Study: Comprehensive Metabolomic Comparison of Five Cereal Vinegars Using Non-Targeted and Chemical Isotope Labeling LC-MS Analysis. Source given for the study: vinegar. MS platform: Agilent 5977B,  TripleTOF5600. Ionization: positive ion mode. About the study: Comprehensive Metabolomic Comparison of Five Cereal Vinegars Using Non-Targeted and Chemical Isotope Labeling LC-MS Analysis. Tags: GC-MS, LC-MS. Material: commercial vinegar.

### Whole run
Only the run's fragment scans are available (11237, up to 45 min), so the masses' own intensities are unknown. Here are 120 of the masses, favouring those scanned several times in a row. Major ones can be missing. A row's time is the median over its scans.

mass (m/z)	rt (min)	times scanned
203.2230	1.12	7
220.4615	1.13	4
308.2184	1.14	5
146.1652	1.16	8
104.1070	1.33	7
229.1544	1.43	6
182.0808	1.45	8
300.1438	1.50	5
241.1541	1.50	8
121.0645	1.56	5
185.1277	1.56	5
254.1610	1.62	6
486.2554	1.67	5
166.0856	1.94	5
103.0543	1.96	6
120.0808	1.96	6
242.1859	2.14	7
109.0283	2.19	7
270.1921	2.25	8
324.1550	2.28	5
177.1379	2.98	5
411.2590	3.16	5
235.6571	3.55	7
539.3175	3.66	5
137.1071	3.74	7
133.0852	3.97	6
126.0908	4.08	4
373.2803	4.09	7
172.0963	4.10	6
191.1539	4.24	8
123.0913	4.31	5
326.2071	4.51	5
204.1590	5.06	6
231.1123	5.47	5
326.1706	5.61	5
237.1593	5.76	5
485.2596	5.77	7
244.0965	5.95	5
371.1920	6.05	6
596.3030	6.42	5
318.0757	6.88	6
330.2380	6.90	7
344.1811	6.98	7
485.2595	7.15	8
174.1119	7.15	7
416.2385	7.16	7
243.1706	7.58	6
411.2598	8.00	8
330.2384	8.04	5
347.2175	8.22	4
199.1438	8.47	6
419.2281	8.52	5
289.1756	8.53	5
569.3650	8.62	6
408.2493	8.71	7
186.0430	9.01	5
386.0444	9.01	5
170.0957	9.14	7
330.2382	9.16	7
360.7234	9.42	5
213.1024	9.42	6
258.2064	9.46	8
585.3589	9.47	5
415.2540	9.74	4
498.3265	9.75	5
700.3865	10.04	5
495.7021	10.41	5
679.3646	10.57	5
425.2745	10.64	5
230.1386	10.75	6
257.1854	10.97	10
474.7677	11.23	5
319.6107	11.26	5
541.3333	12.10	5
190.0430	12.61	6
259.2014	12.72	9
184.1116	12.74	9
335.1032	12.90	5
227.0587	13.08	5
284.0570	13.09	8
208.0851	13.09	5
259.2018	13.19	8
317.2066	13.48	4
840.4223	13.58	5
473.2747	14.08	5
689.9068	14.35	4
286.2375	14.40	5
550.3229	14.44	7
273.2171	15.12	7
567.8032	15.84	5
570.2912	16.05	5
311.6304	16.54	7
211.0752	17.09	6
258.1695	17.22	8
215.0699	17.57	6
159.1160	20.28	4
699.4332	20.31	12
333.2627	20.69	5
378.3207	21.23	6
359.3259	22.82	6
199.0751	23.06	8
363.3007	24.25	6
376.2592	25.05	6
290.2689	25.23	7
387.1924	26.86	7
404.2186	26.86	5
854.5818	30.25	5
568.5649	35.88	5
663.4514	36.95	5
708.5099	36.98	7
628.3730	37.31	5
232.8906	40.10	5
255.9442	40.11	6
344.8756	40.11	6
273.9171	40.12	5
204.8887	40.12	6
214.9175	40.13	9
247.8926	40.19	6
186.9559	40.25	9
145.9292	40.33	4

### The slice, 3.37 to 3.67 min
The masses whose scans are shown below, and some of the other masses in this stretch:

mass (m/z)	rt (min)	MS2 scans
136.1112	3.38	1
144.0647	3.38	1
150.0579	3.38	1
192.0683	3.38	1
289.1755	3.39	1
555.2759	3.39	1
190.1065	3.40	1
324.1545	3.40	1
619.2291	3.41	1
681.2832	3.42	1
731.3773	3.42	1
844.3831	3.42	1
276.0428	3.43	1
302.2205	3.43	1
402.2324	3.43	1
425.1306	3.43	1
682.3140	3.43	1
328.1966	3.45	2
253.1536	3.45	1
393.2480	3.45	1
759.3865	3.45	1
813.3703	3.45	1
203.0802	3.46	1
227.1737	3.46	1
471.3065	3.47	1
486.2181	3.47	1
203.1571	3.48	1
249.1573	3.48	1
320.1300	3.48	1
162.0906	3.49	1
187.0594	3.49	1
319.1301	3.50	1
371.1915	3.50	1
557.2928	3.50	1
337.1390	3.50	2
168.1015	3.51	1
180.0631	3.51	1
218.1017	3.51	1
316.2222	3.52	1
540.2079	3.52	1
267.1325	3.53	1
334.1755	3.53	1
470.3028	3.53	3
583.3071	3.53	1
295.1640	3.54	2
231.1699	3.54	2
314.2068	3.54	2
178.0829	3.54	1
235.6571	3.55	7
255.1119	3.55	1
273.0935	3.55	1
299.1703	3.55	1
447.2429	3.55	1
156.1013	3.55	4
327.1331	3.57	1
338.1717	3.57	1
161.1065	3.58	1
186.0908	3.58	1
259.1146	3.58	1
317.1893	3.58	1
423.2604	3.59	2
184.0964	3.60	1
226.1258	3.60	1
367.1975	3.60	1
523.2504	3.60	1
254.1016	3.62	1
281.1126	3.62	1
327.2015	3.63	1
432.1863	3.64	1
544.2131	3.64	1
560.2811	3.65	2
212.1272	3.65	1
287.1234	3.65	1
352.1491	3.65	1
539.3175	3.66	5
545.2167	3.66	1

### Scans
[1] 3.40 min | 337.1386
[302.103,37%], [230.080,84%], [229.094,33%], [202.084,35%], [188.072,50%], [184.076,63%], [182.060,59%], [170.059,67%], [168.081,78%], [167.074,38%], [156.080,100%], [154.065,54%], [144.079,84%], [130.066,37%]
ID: Neutral losses: H2O + NH3 to 302.103. Small ions: 130.066 C9H8N+.

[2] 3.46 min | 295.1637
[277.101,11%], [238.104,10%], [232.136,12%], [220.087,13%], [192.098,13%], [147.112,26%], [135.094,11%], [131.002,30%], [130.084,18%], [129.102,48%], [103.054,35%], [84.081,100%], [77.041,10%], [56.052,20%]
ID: Likely H-Tyr-Leu-OH, CC(C)CC(NC(=O)C(N)Cc1ccc(O)cc1)C(=O)O or a close isomer (C15H22N2O4, [M+H]+). A better scan would help confirm this.
Ranked candidates for C15H22N2O4 [M+H]+:
  H-Tyr-Leu-OH, CC(C)CC(NC(=O)C(N)Cc1ccc(O)cc1)C(=O)O, p=33%
  H-Tyr-Ile-OH, CCC(C)C(NC(=O)C(N)Cc1ccc(O)cc1)C(=O)O, p=8%
  other, p=59%
Annotated peaks:
  84.081 C5H10N+
  103.054 C8H7+
  129.102 C6H13N2O+
  147.112 C6H15N2O2+

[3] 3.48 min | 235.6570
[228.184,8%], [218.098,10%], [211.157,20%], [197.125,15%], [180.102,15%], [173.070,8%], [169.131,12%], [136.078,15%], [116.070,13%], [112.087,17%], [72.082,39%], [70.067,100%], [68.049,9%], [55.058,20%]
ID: Not annotated.

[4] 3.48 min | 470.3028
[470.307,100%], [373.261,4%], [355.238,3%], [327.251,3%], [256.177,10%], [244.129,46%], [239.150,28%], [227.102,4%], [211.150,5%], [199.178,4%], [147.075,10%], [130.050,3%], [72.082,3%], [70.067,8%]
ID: Small ions: 130.050 C5H8NO3+, 72.082 C4H10N+.

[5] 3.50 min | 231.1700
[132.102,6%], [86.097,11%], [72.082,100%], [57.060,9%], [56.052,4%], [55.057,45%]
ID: Best ion formula, uncertain: C11H23N2O3+. This spectrum alone may not be enough to confirm it. Some main peaks are unassigned, so the spectrum may be mixed.

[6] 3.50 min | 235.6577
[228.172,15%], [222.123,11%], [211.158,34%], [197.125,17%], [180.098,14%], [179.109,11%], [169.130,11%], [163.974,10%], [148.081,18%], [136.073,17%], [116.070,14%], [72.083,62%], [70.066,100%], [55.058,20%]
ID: Not annotated.

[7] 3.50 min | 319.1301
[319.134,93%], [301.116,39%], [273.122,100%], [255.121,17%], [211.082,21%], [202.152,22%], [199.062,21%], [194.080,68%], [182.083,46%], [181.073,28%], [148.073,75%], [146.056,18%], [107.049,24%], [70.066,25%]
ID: Small ions: 70.066 C4H8N+.

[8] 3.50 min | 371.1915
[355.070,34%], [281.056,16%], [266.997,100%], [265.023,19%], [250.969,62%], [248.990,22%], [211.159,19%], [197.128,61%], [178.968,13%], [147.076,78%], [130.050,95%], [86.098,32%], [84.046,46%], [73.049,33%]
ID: Ion C16H27N4O6+, likely [M+H]+ of C16H26N4O6; structure open. Some main peaks are unassigned, so the spectrum may be mixed.

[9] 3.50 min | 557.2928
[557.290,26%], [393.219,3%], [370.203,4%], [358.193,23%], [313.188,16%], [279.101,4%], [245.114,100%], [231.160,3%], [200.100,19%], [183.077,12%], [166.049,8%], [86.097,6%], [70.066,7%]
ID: Small ions: 86.097 C5H12N+, 70.066 C4H8N+.

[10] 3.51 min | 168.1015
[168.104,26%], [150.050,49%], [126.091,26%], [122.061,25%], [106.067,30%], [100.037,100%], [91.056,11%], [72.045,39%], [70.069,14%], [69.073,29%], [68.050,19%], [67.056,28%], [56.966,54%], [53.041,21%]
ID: Ion C9H14NO2+, likely [M+H]+ of C9H13NO2; structure open. Some main peaks are unassigned, so the spectrum may be mixed.

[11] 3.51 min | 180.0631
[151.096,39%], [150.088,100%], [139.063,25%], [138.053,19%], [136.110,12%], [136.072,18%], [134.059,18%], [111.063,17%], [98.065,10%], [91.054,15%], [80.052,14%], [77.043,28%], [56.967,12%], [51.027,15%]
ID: Neutral losses: C2H2O to 138.053, CH2O2 to 134.059.

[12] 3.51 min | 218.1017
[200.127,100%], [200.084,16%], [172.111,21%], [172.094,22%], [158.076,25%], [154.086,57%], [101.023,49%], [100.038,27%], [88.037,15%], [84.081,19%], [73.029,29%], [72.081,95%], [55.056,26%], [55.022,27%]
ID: Ion C9H16NO5+, likely [M+H]+ of C9H15NO5; structure open.

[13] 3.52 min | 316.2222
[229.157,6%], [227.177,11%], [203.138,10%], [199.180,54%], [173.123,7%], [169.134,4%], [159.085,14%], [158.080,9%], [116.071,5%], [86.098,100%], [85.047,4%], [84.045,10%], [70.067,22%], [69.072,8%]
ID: Ion C15H30N3O4+, likely [M+H]+ of C15H29N3O4; structure open.
Annotated peaks:
  84.045 C4H6NO+
  86.098 C5H12N+
  116.071 C5H10NO2+
  158.080 C7H12NO3+
  199.180 C11H23N2O+
  227.177 C12H23N2O2+ (loss of C3H7NO2)

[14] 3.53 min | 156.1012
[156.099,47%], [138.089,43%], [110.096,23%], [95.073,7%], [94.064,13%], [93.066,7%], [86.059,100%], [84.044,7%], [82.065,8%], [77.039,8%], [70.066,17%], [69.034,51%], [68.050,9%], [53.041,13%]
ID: Ion C8H14NO2+, likely [M+H]+ of C8H13NO2; structure open.
Annotated peaks:
  68.050 C4H6N+ (loss of C4H8O2)
  69.034 C4H5O+ (loss of C4H9NO)
  70.066 C4H8N+ (loss of C4H6O2)
  77.039 C6H5+
  82.065 C5H8N+ (loss of C3H6O2)
  84.044 C4H6NO+ (loss of C4H8O)
  86.059 C4H8NO+ (loss of C4H6O)
  110.096 C7H12N+ (loss of CH2O2)

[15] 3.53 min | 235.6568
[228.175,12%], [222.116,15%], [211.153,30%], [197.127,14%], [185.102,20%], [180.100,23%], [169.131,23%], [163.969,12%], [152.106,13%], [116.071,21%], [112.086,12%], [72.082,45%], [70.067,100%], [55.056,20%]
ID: Unassigned.

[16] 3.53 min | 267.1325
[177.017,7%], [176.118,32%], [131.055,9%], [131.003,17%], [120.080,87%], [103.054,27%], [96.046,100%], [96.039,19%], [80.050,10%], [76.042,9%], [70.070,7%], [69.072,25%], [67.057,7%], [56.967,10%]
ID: Small ions: 103.054 C8H7+, 80.050 C5H6N+.

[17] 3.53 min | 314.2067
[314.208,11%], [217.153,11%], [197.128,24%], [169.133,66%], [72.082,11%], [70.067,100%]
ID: Best ion formula, uncertain: C15H28N3O4+. This spectrum alone may not be enough to confirm it.

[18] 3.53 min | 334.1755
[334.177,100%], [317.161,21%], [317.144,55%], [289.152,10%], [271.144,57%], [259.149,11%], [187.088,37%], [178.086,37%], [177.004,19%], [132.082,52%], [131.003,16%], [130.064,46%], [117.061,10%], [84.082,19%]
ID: Ion formula C17H24N3O4+; adduct and structure open. A better scan would help confirm this.

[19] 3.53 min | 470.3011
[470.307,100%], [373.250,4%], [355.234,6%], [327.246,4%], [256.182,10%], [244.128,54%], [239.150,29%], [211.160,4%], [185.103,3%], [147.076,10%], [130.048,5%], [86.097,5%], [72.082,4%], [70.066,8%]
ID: Small ions: 147.076 C5H11N2O3+, 86.097 C5H12N+, 72.082 C4H10N+, 70.066 C4H8N+.

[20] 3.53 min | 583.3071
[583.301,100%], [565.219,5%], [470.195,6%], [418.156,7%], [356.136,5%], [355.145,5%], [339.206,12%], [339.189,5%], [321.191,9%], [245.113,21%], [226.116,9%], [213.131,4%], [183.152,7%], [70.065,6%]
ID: Small ions: 70.065 C4H8N+.

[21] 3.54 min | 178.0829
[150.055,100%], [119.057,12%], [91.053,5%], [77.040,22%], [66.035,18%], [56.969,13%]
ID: Appears at about the same time as scan 14, and the two masses fit one molecule, C8H13NO2, as [M+H]+ there and [M+Na]+ here. That would make the ion C8H13NNaO2+.

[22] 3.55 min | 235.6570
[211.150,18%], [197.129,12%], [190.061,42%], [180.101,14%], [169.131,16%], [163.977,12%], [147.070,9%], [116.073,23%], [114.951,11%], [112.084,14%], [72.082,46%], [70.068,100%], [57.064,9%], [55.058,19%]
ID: No confident match or formula.

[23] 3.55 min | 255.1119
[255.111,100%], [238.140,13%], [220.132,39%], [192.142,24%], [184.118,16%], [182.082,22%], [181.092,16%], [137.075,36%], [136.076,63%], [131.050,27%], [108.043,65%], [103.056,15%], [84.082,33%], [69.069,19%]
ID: Small ions: 84.082 C5H10N+.

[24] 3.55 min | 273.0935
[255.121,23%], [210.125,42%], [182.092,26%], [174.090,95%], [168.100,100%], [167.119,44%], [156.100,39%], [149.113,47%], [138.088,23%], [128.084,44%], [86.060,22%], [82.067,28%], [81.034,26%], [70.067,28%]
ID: Small ions: 167.119 C9H15N2O+, 81.034 C5H5O+.

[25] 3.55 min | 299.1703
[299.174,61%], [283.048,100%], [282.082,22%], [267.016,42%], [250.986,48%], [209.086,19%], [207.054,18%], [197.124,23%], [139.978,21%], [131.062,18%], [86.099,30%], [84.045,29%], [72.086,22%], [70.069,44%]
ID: Small ions: 84.045 C4H6NO+.

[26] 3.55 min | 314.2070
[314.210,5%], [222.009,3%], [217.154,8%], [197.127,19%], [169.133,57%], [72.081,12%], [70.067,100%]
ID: Best ion formula, uncertain: C15H28N3O4+. This spectrum alone may not be enough to confirm it. Some main peaks are unassigned, so the spectrum may be mixed.

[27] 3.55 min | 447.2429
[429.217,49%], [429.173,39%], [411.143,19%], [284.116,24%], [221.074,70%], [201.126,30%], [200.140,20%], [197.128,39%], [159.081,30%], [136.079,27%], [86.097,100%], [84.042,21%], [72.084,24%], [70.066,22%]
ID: Small ions: 86.097 C5H12N+, 70.066 C4H8N+.

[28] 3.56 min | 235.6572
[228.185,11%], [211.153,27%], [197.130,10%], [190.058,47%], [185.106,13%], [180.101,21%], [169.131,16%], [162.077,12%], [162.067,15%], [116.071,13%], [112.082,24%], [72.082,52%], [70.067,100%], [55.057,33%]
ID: Unknown.

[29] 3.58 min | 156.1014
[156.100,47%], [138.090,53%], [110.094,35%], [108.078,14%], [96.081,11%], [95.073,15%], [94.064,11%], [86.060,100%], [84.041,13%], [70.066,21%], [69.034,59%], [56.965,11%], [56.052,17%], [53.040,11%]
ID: Best ion formula, uncertain: C8H14NO2+. This spectrum alone may not be enough to confirm it.
Annotated peaks:
  69.034 C4H5O+ (loss of C4H9NO)
  86.060 C4H8NO+ (loss of C4H6O)
  94.064 C6H8N+ (loss of C2H6O2)
  96.081 C6H10N+ (loss of C2H4O2)

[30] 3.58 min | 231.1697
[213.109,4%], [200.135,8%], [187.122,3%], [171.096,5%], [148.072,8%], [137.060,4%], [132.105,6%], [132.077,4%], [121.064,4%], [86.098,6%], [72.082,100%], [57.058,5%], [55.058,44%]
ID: Best ion formula, uncertain: C11H23N2O3+. This spectrum alone may not be enough to confirm it. Some main peaks are unassigned, so the spectrum may be mixed.

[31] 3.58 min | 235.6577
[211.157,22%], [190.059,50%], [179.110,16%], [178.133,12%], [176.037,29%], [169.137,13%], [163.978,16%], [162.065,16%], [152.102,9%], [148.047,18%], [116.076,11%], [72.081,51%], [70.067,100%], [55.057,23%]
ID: Not annotated.

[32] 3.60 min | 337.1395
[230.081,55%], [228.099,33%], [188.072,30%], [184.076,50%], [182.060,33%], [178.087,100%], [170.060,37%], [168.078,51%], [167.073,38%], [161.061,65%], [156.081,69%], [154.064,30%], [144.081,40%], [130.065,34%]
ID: Formula candidates: C16H21N2O6+ 0.57. If right, neutral C16H20N2O6, [M+H]+. If C16H21N2O6+: assigned product ions: 230.081 C13H12NO3+, 188.072 C11H10NO2+, 184.076 C12H10NO+, 182.060 C12H8NO+, 178.087 C10H12NO2+, 170.060 C11H8NO+, 161.061 C10H9O2+, 156.081 C11H10N+, 144.081 C10H10N+, 130.065 C9H8N+. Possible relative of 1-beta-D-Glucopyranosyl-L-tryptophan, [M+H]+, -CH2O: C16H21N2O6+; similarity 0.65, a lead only.

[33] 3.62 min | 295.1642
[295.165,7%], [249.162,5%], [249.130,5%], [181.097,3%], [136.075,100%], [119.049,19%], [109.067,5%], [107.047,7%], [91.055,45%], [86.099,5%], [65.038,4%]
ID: H-Tyr-Leu-OH, CC(C)CC(NC(=O)C(N)Cc1ccc(O)cc1)C(=O)O or a close isomer (C15H22N2O4, [M+H]+).
Ranked candidates for C15H22N2O4 [M+H]+:
  H-Tyr-Leu-OH, CC(C)CC(NC(=O)C(N)Cc1ccc(O)cc1)C(=O)O, p=20%
  H-Tyr-Ile-OH, CCC(C)C(NC(=O)C(N)Cc1ccc(O)cc1)C(=O)O, p=9%
  other, p=71%
Annotated peaks:
  91.055 C7H7+
  119.049 C8H7O+
  136.075 C8H10NO+
  295.165 precursor

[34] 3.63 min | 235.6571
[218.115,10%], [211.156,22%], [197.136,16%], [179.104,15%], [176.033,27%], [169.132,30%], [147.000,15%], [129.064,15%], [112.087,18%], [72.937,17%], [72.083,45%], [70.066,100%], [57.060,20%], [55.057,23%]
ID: No confident match or formula.

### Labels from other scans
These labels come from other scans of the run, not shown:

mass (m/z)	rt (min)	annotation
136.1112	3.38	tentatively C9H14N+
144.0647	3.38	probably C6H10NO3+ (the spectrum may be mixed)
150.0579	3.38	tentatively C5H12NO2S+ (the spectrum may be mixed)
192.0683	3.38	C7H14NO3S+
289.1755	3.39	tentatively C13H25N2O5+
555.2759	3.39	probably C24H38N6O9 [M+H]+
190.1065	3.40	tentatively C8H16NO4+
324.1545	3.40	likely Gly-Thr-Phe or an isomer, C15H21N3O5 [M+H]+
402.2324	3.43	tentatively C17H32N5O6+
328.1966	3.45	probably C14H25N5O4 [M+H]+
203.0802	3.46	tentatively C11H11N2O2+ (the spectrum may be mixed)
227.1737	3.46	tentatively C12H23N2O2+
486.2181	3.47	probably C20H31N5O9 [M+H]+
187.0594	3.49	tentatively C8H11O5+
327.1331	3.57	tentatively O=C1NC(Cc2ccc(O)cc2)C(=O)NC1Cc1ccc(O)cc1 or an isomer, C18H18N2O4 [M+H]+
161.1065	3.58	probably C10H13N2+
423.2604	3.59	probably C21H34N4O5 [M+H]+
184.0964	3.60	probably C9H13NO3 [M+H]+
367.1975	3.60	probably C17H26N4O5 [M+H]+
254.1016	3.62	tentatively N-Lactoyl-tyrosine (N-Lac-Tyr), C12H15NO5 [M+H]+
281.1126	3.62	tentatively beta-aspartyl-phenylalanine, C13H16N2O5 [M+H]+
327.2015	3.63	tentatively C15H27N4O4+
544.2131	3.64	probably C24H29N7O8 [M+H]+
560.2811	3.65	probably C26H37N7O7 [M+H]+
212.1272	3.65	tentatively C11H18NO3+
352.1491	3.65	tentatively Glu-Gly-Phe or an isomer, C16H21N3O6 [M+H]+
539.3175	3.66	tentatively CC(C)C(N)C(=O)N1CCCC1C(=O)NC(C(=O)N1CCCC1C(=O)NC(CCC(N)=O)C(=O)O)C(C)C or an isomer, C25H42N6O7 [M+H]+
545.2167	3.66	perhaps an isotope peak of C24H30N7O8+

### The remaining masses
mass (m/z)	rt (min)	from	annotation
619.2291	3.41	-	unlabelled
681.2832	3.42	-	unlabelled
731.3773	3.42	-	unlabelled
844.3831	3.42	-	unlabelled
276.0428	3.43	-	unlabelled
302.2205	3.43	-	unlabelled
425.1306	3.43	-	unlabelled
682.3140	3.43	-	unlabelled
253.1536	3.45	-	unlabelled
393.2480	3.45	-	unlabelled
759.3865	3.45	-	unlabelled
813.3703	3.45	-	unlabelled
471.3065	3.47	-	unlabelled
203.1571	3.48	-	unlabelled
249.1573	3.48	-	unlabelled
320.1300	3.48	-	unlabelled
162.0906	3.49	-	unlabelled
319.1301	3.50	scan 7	unlabelled
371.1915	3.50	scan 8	probably C16H26N4O6 [M+H]+ (the spectrum may be mixed)
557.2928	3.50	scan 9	unlabelled
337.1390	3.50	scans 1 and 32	unlabelled
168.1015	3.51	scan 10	probably C9H13NO2 [M+H]+ (the spectrum may be mixed)
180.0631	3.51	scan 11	unlabelled
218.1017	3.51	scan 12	probably C9H15NO5 [M+H]+
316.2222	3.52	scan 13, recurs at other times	probably C15H29N3O4 [M+H]+ (perhaps background, or a peak's tail)
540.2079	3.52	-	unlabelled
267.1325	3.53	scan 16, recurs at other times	unlabelled (perhaps background, or a peak's tail)
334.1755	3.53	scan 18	probably C17H24N3O4+
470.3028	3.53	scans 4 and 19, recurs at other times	unlabelled (perhaps background, or a peak's tail)
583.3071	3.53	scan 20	unlabelled
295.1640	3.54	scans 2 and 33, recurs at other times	likely H-Tyr-Leu-OH or an isomer, C15H22N2O4 [M+H]+ (perhaps background, or a peak's tail)
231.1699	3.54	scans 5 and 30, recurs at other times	tentatively C11H23N2O3+ (the spectrum may be mixed) (perhaps background, or a peak's tail)
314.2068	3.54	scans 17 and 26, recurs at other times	tentatively C15H28N3O4+ (perhaps background, or a peak's tail)
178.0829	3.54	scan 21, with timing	probably [M+Na]+ of the molecule that gives 156.1013 (C8H13NO2)
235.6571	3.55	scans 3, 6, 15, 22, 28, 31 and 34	unlabelled
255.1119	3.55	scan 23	unlabelled
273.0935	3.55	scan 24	unlabelled
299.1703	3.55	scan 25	unlabelled
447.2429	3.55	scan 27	unlabelled
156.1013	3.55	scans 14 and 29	probably C8H13NO2 [M+H]+
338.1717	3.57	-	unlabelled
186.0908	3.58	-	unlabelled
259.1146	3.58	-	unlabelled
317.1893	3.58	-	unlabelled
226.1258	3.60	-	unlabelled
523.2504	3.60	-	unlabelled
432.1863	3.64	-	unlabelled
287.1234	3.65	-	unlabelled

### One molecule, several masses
- At 3.55 min, 2 masses probably come from one molecule, C8H13NO2: 156.1013 [M+H]+ and 178.0829 [M+Na]+.